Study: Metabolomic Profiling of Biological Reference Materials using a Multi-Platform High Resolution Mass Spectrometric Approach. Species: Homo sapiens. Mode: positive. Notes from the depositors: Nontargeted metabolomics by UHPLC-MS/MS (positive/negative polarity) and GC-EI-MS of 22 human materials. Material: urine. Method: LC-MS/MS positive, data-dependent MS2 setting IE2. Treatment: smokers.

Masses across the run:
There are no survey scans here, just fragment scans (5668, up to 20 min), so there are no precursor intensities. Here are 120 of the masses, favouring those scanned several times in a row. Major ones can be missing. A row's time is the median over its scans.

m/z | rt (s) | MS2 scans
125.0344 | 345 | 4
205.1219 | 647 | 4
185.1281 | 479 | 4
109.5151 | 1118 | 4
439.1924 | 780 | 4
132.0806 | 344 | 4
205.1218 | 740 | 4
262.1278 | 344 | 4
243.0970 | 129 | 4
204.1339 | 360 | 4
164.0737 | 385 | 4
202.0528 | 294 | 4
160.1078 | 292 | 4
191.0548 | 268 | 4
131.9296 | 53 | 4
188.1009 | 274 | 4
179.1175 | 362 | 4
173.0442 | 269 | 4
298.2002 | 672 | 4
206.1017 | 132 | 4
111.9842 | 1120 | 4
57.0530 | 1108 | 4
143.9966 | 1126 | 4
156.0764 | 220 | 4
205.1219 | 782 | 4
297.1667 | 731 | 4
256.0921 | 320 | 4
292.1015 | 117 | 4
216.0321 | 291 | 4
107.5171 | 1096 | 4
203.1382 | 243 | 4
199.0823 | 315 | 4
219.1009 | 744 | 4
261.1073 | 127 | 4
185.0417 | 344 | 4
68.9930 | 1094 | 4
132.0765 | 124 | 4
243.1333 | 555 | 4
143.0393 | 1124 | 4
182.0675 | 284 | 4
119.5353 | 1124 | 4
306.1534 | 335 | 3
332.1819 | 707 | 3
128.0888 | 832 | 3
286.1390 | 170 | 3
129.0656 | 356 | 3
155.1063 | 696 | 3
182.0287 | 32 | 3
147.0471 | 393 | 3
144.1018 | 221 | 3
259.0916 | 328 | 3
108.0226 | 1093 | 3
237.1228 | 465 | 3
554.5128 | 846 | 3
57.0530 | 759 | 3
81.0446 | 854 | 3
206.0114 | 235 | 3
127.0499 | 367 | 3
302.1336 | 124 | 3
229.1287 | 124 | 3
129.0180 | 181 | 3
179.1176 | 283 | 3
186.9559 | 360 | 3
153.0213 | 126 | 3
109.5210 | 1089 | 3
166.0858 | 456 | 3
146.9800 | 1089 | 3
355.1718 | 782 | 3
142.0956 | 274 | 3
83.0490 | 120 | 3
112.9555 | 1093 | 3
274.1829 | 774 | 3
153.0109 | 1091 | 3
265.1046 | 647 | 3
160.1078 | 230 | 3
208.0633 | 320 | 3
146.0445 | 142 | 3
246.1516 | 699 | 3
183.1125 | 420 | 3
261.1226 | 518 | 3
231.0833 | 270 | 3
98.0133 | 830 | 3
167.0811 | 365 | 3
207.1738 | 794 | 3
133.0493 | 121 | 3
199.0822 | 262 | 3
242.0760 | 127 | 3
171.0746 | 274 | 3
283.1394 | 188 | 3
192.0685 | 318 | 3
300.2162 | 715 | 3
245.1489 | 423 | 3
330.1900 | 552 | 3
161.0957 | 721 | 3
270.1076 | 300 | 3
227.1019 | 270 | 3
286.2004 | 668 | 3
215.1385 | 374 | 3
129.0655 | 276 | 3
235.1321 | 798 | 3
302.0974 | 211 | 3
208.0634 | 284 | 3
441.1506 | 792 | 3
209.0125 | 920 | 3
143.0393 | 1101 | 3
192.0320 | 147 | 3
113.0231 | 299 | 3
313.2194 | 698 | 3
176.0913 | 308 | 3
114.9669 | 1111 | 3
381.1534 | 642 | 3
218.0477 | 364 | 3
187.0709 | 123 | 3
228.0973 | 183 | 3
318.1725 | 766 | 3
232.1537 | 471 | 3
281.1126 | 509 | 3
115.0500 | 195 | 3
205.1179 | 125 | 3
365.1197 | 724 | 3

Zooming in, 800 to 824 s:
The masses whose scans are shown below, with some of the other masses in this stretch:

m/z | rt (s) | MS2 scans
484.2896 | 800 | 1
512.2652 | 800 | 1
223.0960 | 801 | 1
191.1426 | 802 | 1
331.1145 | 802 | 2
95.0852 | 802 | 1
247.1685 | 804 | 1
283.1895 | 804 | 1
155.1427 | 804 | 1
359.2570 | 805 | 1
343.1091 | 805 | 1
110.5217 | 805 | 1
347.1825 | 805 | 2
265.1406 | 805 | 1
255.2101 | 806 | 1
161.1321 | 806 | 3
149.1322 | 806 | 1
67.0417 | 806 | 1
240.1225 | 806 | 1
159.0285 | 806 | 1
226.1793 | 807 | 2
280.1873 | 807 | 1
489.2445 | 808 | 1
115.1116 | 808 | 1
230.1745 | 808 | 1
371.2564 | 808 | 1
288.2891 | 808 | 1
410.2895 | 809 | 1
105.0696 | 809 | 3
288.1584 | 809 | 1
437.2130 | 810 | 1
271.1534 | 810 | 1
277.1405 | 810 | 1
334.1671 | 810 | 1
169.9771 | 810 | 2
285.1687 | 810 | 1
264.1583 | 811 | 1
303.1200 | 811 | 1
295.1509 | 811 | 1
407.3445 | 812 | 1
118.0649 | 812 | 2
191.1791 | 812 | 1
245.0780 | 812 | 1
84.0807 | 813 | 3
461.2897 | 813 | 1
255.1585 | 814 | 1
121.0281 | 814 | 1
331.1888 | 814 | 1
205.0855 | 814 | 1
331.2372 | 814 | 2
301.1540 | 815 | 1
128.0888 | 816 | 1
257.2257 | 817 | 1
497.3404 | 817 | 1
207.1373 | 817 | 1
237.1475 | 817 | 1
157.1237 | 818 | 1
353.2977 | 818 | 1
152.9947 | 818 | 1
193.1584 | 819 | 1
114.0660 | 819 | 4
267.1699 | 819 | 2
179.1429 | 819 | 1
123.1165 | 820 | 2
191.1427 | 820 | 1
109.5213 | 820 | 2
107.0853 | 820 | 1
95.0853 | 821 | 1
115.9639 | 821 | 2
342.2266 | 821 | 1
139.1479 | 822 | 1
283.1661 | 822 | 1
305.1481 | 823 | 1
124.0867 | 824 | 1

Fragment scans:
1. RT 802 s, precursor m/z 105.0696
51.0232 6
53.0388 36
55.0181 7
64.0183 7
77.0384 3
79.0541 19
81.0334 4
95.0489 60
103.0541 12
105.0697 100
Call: Ion formula C8H9+; adduct and structure open.

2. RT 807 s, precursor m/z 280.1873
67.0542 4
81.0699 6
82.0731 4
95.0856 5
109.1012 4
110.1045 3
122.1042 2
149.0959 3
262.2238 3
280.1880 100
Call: Low-mass fragments fit 109.1012 C8H13+, 95.0856 C7H11+, 81.0699 C6H9+, 67.0542 C5H7+.

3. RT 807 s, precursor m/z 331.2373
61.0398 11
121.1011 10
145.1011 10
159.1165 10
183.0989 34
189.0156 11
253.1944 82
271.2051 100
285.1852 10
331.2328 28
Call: Ion formula probably C20H31N2O2+. Estimated probability 0.59. Class: Steroids and steroid derivatives.
Peak formulas, by exact mass:
  121.1011 C9H13+
  145.1011 C11H13+
  159.1165 C12H15+
  253.1944 C19H25+ (loss of CH6N2O2)
  271.2051 C19H27O+ (loss of CH4N2O)
  285.1852 C19H25O2+ (loss of CH6N2)
Possible structures for C20H30N2O2 [M+H]+ (probability):
  38% CC12CCC3C(CC=C4CC(OC(=N)N)CCC43C)C1CCC2=O
  62% none of these

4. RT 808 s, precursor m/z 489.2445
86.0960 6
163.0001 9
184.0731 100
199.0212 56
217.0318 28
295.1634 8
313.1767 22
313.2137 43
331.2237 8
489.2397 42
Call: Neutral losses: C6H8O6 to 313.2137. Low-mass fragments fit 86.0960 C5H12N+.

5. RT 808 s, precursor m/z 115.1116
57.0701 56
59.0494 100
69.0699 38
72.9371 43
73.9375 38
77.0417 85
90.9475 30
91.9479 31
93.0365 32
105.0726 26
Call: Neutral losses: C2H6O to 69.0699, C4H8 to 59.0494. Low-mass fragments fit 69.0699 C5H9+, 59.0494 C3H7O+, 57.0701 C4H9+.

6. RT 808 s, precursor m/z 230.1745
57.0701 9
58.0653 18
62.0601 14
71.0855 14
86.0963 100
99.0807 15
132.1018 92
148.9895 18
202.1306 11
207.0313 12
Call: C12H24NO3+; most likely C12H23NO3 as [M+H]+. No structure assigned. Estimated probability 0.96.
Peak formulas, by exact mass:
  57.0701 C4H9+
  58.0653 C3H8N+
  62.0601 C2H8NO+
  71.0855 C5H11+
  86.0963 C5H12N+
  99.0807 C6H11O+
  132.1018 C6H14NO2+ (loss of C6H10O)

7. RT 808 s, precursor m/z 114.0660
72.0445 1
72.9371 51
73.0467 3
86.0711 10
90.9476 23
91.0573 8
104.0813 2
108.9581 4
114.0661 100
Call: Ion formula probably C4H8N3O+. The call may need more than this one scan.

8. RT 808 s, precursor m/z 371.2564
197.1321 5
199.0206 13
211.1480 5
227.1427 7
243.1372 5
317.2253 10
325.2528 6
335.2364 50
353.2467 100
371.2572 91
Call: Level 3: related to the [M+H-H2O]+ ion of 12-Ketolithocholic acid, CC(CCC(=O)O)C1CCC2C3CCC4CC(O)CCC4(C)C3CC(=O)C12C, with -H2 (-2.0157 Da). That gives C24H35O3+. The formula is firmer than the structure.
Peak formulas, by exact mass:
  197.1321 C15H17+
  211.1480 C16H19+
  227.1427 C16H19O+
  317.2253 C24H29+ (loss of 3 H2O)
  325.2528 C23H33O+ (loss of CH2O2)
  335.2364 C24H31O+ (loss of 2 H2O)
  353.2467 C24H33O2+ (loss of H2O)
  371.2572 precursor

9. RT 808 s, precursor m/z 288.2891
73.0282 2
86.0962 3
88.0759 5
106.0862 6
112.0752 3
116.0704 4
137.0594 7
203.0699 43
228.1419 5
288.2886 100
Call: Ion formula C17H38NO2+; adduct and structure open.

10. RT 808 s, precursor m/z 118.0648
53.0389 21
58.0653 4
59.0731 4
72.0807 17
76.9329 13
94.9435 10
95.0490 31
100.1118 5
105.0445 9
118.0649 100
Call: Ion formula C8H8N+; adduct and structure open.

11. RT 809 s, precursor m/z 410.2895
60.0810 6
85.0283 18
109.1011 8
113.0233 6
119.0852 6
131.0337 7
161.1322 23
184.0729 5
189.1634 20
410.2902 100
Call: [M+H]+ of CAR 16:3;O, C23H39NO5 (rule-based lipid annotation).
Peak formulas, by exact mass:
  60.0810 C3H10N+
  85.0283 C4H5O2+
  109.1011 C8H13+
  113.0233 C5H5O3+
  119.0852 C9H11+
  131.0337 C5H7O4+
  161.1322 C12H17+
  189.1634 C14H21+
  410.2902 precursor

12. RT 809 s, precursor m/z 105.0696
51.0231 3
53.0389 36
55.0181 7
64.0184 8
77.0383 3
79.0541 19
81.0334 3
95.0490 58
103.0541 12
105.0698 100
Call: Ion formula C8H9+; adduct and structure open.

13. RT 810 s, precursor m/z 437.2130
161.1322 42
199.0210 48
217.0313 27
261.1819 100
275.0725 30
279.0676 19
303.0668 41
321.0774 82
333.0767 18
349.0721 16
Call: Neutral losses: C6H8O6 to 261.1819. Low-mass fragments fit 161.1322 C12H17+.

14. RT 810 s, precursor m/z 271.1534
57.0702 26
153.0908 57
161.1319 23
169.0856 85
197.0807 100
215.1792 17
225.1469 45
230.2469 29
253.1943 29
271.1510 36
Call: C14H23O5+; most likely C14H22O5 as [M+H]+. No structure assigned. Estimated probability 0.84.
Peak formulas, by exact mass:
  57.0702 C4H9+
  153.0908 C9H13O2+
  161.1319 C12H17+
  169.0856 C9H13O3+
  197.0807 C10H13O4+ (loss of C4H10O)
  271.1510 precursor

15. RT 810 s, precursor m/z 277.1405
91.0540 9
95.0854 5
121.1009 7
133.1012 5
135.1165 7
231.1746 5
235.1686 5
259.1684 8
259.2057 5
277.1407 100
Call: Ion formula probably C14H22NaO4+. Estimated probability 0.56.
Peak formulas, by exact mass:
  91.0540 C7H7+
  95.0854 C7H11+
  121.1009 C9H13+
  133.1012 C10H13+
  135.1165 C10H15+
  277.1407 precursor

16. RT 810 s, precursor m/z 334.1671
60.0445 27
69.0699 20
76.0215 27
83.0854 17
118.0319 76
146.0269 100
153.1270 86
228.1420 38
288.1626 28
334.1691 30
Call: C15H28NO5S+; most likely C15H27NO5S as [M+H]+. No structure assigned. Estimated probability 0.95. Class: Carboxylic acids and derivatives.
Peak formulas, by exact mass:
  60.0445 C2H6NO+
  69.0699 C5H9+
  76.0215 C2H6NS+
  83.0854 C6H11+
  118.0319 C4H8NOS+
  146.0269 C5H8NO2S+
  153.1270 C10H17O+
  228.1420 C12H22NOS+
  288.1626 C14H26NO3S+ (loss of CH2O2)
  334.1691 precursor
Possible structures for C15H27NO5S [M+H]+ (probability):
  11% CCCCCCCC(CC(=O)O)SCC(NC(C)=O)C(=O)O (in silico)
  4% CCCCCCCC(O)CC(=O)SCC(NC(C)=O)C(=O)O (in silico)
  85% none of these

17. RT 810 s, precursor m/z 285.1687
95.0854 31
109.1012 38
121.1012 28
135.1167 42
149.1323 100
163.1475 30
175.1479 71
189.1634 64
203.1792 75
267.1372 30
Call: Candidate ion formulas, none certain: C15H25O5+, score 0.71. Under C15H25O5+: assigned product ions: 189.1634 C14H21+, 175.1479 C13H19+, 163.1475 C12H19+, 149.1323 C11H17+, 135.1167 C10H15+, 121.1012 C9H13+, 109.1012 C8H13+, 95.0854 C7H11+.

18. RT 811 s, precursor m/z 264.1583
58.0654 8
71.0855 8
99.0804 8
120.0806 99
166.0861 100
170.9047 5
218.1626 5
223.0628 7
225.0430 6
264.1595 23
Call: C15H22NO3+; most likely C15H21NO3 as [M+H]+. No structure assigned. Estimated probability 0.98.
Peak formulas, by exact mass:
  58.0654 C3H8N+
  71.0855 C5H11+
  99.0804 C6H11O+
  120.0806 C8H10N+
  166.0861 C9H12NO2+ (loss of C6H10O)
  264.1595 precursor
Possible structures for C15H21NO3 [M+H]+ (probability):
  10% Phe-C6:0, CCCCCC(=O)NC(Cc1ccccc1)C(=O)O
  7% 2-(4-methylpentanoylamino)-3-phenylpropanoic acid, CC(C)CCC(=O)NC(Cc1ccccc1)C(=O)O
  83% none of these

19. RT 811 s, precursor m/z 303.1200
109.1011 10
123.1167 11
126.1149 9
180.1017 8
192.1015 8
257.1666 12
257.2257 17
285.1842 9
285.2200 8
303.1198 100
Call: Ion formula probably C15H20NaO5+.

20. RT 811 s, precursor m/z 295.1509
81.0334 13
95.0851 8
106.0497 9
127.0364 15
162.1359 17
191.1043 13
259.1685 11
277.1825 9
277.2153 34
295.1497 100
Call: Low-mass fragments fit 106.0497 C3H8NO3+, 95.0851 C7H11+, 81.0334 C5H5O+.

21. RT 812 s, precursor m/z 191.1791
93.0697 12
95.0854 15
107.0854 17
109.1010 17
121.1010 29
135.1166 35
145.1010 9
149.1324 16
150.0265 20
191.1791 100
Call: Ion formula C14H23+; adduct and structure open. Estimated probability 1.00.
Peak formulas, by exact mass:
  93.0697 C7H9+ (loss of C7H14)
  95.0854 C7H11+ (loss of C7H12)
  107.0854 C8H11+ (loss of C6H12)
  109.1010 C8H13+ (loss of C6H10)
  121.1010 C9H13+ (loss of C5H10)
  135.1166 C10H15+ (loss of C4H8)
  149.1324 C11H17+ (loss of C3H6)
  191.1791 precursor

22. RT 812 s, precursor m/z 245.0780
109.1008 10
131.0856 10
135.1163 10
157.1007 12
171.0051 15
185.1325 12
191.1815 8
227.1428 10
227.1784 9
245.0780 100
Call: Ion formula C12H14NaO4+; adduct and structure open. Estimated probability 0.92.
Peak formulas, by exact mass:
  109.1008 C8H13+
  131.0856 C10H11+
  245.0780 precursor
Possible structures for C12H14O4 [M+Na]+ (probability):
  18% Monobutyl phthalate, CCCCOC(=O)c1ccccc1C(=O)O
  7% dimecrotic acid, COc1ccc(C(C)=CC(=O)O)c(OC)c1
  75% none of these

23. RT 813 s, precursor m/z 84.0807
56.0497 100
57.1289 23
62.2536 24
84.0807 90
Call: C5H10N+; most likely C5H9N as [M+H]+. No structure assigned. A better scan would help confirm this. Estimated probability 0.91.
Peak formulas, by exact mass:
  56.0497 C3H6N+ (loss of C2H4)
  84.0807 precursor
Possible structures for C5H9N [M+H]+ (probability):
  29% Pentanenitrile, CCCCC#N
  5% 2-Methylbutyronitrile, CCC(C)C#N
  3% 1-methyl-1-azaspiro[2.2]pentane, CN1CC12CC2
  63% none of these

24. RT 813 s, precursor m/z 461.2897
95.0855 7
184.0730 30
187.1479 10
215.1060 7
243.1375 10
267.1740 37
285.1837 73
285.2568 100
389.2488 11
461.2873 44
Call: Ion formula probably C27H41O6+. This ion alone may not settle the call. Estimated probability 0.68.
Peak formulas, by exact mass:
  95.0855 C7H11+
  187.1479 C14H19+
  215.1060 C14H15O2+
  243.1375 C16H19O2+
  267.1740 C19H23O+
  285.1837 C19H25O2+
  285.2568 C21H33+
  461.2873 precursor

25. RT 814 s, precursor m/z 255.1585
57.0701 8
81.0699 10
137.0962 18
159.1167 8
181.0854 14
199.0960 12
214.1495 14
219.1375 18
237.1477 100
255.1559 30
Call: C14H23O4+; most likely C14H22O4 as [M+H]+. No structure assigned. Estimated probability 0.91.
Peak formulas, by exact mass:
  57.0701 C4H9+
  81.0699 C6H9+
  137.0962 C9H13O+
  159.1167 C12H15+
  181.0854 C10H13O3+ (loss of C4H10O)
  199.0960 C10H15O4+ (loss of C4H8)
  219.1375 C14H19O2+ (loss of 2 H2O)
  237.1477 C14H21O3+ (loss of H2O)
  255.1559 precursor
Possible structures for C14H22O4 [M+H]+ (probability):
  10% CC(C)CCC(=O)C1=C(O)C(CC(C)C)OC1=O
  10% CC(C)CCC1OC(=O)C(C(=O)CC(C)C)=C1O
  80% none of these

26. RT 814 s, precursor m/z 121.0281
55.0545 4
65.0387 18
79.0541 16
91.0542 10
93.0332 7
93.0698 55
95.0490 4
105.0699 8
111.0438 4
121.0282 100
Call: Ion formula C7H5O2+; adduct and structure open.

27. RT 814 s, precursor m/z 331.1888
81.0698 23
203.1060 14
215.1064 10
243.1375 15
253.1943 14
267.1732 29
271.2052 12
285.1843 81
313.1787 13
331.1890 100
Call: [M+H]+ of C20H26O4, probably Carnosol, CC(C)c1cc2c(c(O)c1O)C13CCCC(C)(C)C1CC2OC3=O. Estimated probability 0.78.
Peak formulas, by exact mass:
  81.0698 C6H9+
  203.1060 C13H15O2+
  215.1064 C14H15O2+
  243.1375 C16H19O2+ (loss of C4H8O2)
  253.1943 C19H25+ (loss of CH2O4)
  267.1732 C19H23O+ (loss of CH2O2 + H2O)
  285.1843 C19H25O2+ (loss of CH2O2)
  313.1787 C20H25O3+ (loss of H2O)
  331.1890 precursor
Possible structures for C20H26O4 [M+H]+ (probability):
  78% Carnosol, CC(C)c1cc2c(c(O)c1O)C13CCCC(C)(C)C1CC2OC3=O
  22% none of these

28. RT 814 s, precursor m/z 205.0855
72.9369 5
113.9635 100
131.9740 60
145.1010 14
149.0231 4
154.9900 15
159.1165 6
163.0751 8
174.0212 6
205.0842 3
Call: Ion formula probably C12H13O3+. The call may need more than this one scan. Some main peaks are unassigned, so the spectrum may be mixed.

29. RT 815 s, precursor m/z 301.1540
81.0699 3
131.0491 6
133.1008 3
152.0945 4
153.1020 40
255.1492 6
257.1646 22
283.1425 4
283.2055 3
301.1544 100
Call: C17H21N2O3+; most likely C17H20N2O3 as [M+H]+. No structure assigned. Estimated probability 0.92.
Peak formulas, by exact mass:
  81.0699 C6H9+
  131.0491 C9H7O+
  133.1008 C10H13+
  152.0945 C8H12N2O+•
  153.1020 C8H13N2O+
  255.1492 C16H19N2O+ (loss of CH2O2)
  257.1646 C16H21N2O+ (loss of CO2)
  301.1544 precursor

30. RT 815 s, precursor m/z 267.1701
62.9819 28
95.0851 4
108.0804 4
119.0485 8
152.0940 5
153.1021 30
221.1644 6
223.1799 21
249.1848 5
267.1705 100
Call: Ion formula probably C14H23N2O3+. Estimated probability 0.61.
Peak formulas, by exact mass:
  95.0851 C7H11+
  108.0804 C7H10N+
  119.0485 C8H7O+
  152.0940 C8H12N2O+•
  153.1021 C8H13N2O+
  221.1644 C13H21N2O+ (loss of CH2O2)
  223.1799 C13H23N2O+ (loss of CO2)
  267.1705 precursor

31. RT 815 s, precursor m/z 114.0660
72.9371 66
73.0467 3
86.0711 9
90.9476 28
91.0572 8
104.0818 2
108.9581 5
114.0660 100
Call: Ion formula probably C4H8N3O+. The call may need more than this one scan.

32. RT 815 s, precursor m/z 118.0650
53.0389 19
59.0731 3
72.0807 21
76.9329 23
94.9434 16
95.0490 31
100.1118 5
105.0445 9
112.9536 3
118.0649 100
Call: Ion formula C8H8N+; adduct and structure open.

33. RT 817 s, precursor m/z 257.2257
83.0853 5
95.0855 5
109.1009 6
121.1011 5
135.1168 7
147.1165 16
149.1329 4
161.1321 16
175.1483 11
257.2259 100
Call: Ion formula C19H29+; adduct and structure open. Estimated probability 1.00. Class: Steroids and steroid derivatives.
Peak formulas, by exact mass:
  83.0853 C6H11+
  95.0855 C7H11+
  109.1009 C8H13+
  121.1011 C9H13+
  135.1168 C10H15+
  147.1165 C11H15+
  149.1329 C11H17+
  161.1321 C12H17+ (loss of C7H12)
  175.1483 C13H19+ (loss of C6H10)
  257.2259 precursor
Possible structures (probability):
  14% Androstane-3,17-diol, CC12CCC3C(CCC4CC(O)CCC43C)C1CCC2O as [M+H-2H2O]+
  9% CC12CCCC1C1CC=C3CC(O)CCC3(C)C1CC2 as [M+H-H2O]+
  9% CC12CCCC=C1CCC1C2CCC2(C)C(O)CCC12 as [M+H-H2O]+
  68% none of these

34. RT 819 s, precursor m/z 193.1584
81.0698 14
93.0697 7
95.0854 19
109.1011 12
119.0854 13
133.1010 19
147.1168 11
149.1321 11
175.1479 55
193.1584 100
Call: Ion formula C13H21O+; adduct and structure open. Estimated probability 1.00.
Peak formulas, by exact mass:
  81.0698 C6H9+
  93.0697 C7H9+
  95.0854 C7H11+ (loss of C6H10O)
  109.1011 C8H13+ (loss of C5H8O)
  119.0854 C9H11+ (loss of C4H10O)
  133.1010 C10H13+ (loss of C3H8O)
  147.1168 C11H15+ (loss of C2H6O)
  149.1321 C11H17+ (loss of C2H4O)
  175.1479 C13H19+ (loss of H2O)
  193.1584 precursor

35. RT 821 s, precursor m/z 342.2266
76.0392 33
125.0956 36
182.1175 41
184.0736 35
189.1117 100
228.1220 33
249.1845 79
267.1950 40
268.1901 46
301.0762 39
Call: Formula C18H31NO5 ([M+H]+), rings plus double bonds: 4. No structure assigned.
Peak formulas, by exact mass:
  76.0392 C2H6NO2+
  125.0956 C8H13O+
  182.1175 C10H16NO2+
  189.1117 C9H17O4+
  228.1220 C11H18NO4+
  249.1845 C16H25O2+ (loss of C2H7NO3)
  267.1950 C16H27O3+ (loss of C2H5NO2)
  268.1901 C15H26NO3+ (loss of C3H6O2)

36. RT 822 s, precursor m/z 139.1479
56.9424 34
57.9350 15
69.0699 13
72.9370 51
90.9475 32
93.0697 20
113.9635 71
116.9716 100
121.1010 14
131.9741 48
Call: Ion formula probably C10H19+. Some main peaks are unassigned, so the spectrum may be mixed.

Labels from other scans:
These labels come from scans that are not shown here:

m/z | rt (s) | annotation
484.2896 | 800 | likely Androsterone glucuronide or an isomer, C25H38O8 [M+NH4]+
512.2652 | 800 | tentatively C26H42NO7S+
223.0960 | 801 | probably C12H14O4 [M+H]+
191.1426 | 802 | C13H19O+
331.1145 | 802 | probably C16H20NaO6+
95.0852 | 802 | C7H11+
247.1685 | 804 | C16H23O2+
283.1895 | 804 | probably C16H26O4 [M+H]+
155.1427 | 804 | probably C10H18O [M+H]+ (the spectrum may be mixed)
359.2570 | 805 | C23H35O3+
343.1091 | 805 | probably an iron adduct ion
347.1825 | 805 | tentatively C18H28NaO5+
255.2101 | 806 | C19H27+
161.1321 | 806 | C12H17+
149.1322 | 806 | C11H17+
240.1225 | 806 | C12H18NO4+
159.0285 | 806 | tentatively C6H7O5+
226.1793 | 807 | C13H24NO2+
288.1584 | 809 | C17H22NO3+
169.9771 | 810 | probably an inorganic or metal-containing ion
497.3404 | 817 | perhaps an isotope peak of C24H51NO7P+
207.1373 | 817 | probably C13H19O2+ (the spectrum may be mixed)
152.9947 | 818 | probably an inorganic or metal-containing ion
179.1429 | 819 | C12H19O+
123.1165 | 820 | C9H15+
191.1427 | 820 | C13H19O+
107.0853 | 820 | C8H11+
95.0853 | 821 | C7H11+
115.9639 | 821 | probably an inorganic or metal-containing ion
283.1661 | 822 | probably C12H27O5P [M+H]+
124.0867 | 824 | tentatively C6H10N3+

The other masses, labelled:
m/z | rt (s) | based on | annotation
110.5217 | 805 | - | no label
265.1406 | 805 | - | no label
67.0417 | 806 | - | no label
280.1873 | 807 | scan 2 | no label
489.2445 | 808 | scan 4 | no label
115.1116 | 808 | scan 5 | no label
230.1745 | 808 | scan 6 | probably C12H23NO3 [M+H]+
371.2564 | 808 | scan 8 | C24H35O3+
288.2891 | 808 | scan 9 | probably C17H38NO2+
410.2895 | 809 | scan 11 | CAR 16:3;O, C23H39NO5 [M+H]+
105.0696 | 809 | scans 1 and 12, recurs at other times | probably C8H9+ (perhaps background, or a peak's tail)
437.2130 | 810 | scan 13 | no label
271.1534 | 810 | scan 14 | probably C14H22O5 [M+H]+
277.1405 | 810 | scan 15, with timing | probably [M+Na]+ of the molecule that gives 255.1585 (C14H22O4)
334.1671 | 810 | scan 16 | probably C15H27NO5S [M+H]+
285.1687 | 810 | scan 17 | no label
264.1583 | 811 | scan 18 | probably C15H21NO3 [M+H]+
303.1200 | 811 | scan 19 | tentatively C15H20NaO5+
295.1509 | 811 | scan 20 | no label
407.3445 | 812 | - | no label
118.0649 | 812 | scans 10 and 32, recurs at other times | probably C8H8N+ (perhaps background, or a peak's tail)
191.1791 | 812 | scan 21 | C14H23+
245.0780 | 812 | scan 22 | C12H14NaO4+
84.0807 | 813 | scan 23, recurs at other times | probably C5H9N [M+H]+ (perhaps background, or a peak's tail)
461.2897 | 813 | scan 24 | tentatively C27H41O6+
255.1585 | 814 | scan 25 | probably C14H22O4 [M+H]+
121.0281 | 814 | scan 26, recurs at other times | probably C7H5O2+ (perhaps background, or a peak's tail)
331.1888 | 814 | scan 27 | likely Carnosol, C20H26O4 [M+H]+
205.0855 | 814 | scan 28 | tentatively C12H13O3+ (the spectrum may be mixed)
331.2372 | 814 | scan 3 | tentatively C20H31N2O2+
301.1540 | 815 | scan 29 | probably C17H20N2O3 [M+H]+
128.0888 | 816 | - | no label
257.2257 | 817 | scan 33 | C19H29+
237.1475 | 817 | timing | probably [M+H-H2O]+ of the molecule that gives 255.1585 (C14H22O4)
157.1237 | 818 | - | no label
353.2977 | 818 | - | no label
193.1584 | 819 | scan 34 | C13H21O+
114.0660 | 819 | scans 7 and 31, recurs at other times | tentatively C4H8N3O+ (perhaps background, or a peak's tail)
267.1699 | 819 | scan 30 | tentatively C14H23N2O3+
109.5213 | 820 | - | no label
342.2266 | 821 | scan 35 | probably C18H31NO5 [M+H]+
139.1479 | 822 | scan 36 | tentatively C10H19+ (the spectrum may be mixed)
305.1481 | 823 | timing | probably [M+Na]+ of the molecule that gives 283.1661 (C12H27O5P)

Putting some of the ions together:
- At 814 s, 3 masses probably come from one molecule, C14H22O4: 255.1585 [M+H]+, 277.1405 [M+Na]+ and 237.1475 [M+H-H2O]+.
- At 822 s, 2 masses probably come from one molecule, C12H27O5P: 283.1661 [M+H]+ and 305.1481 [M+Na]+.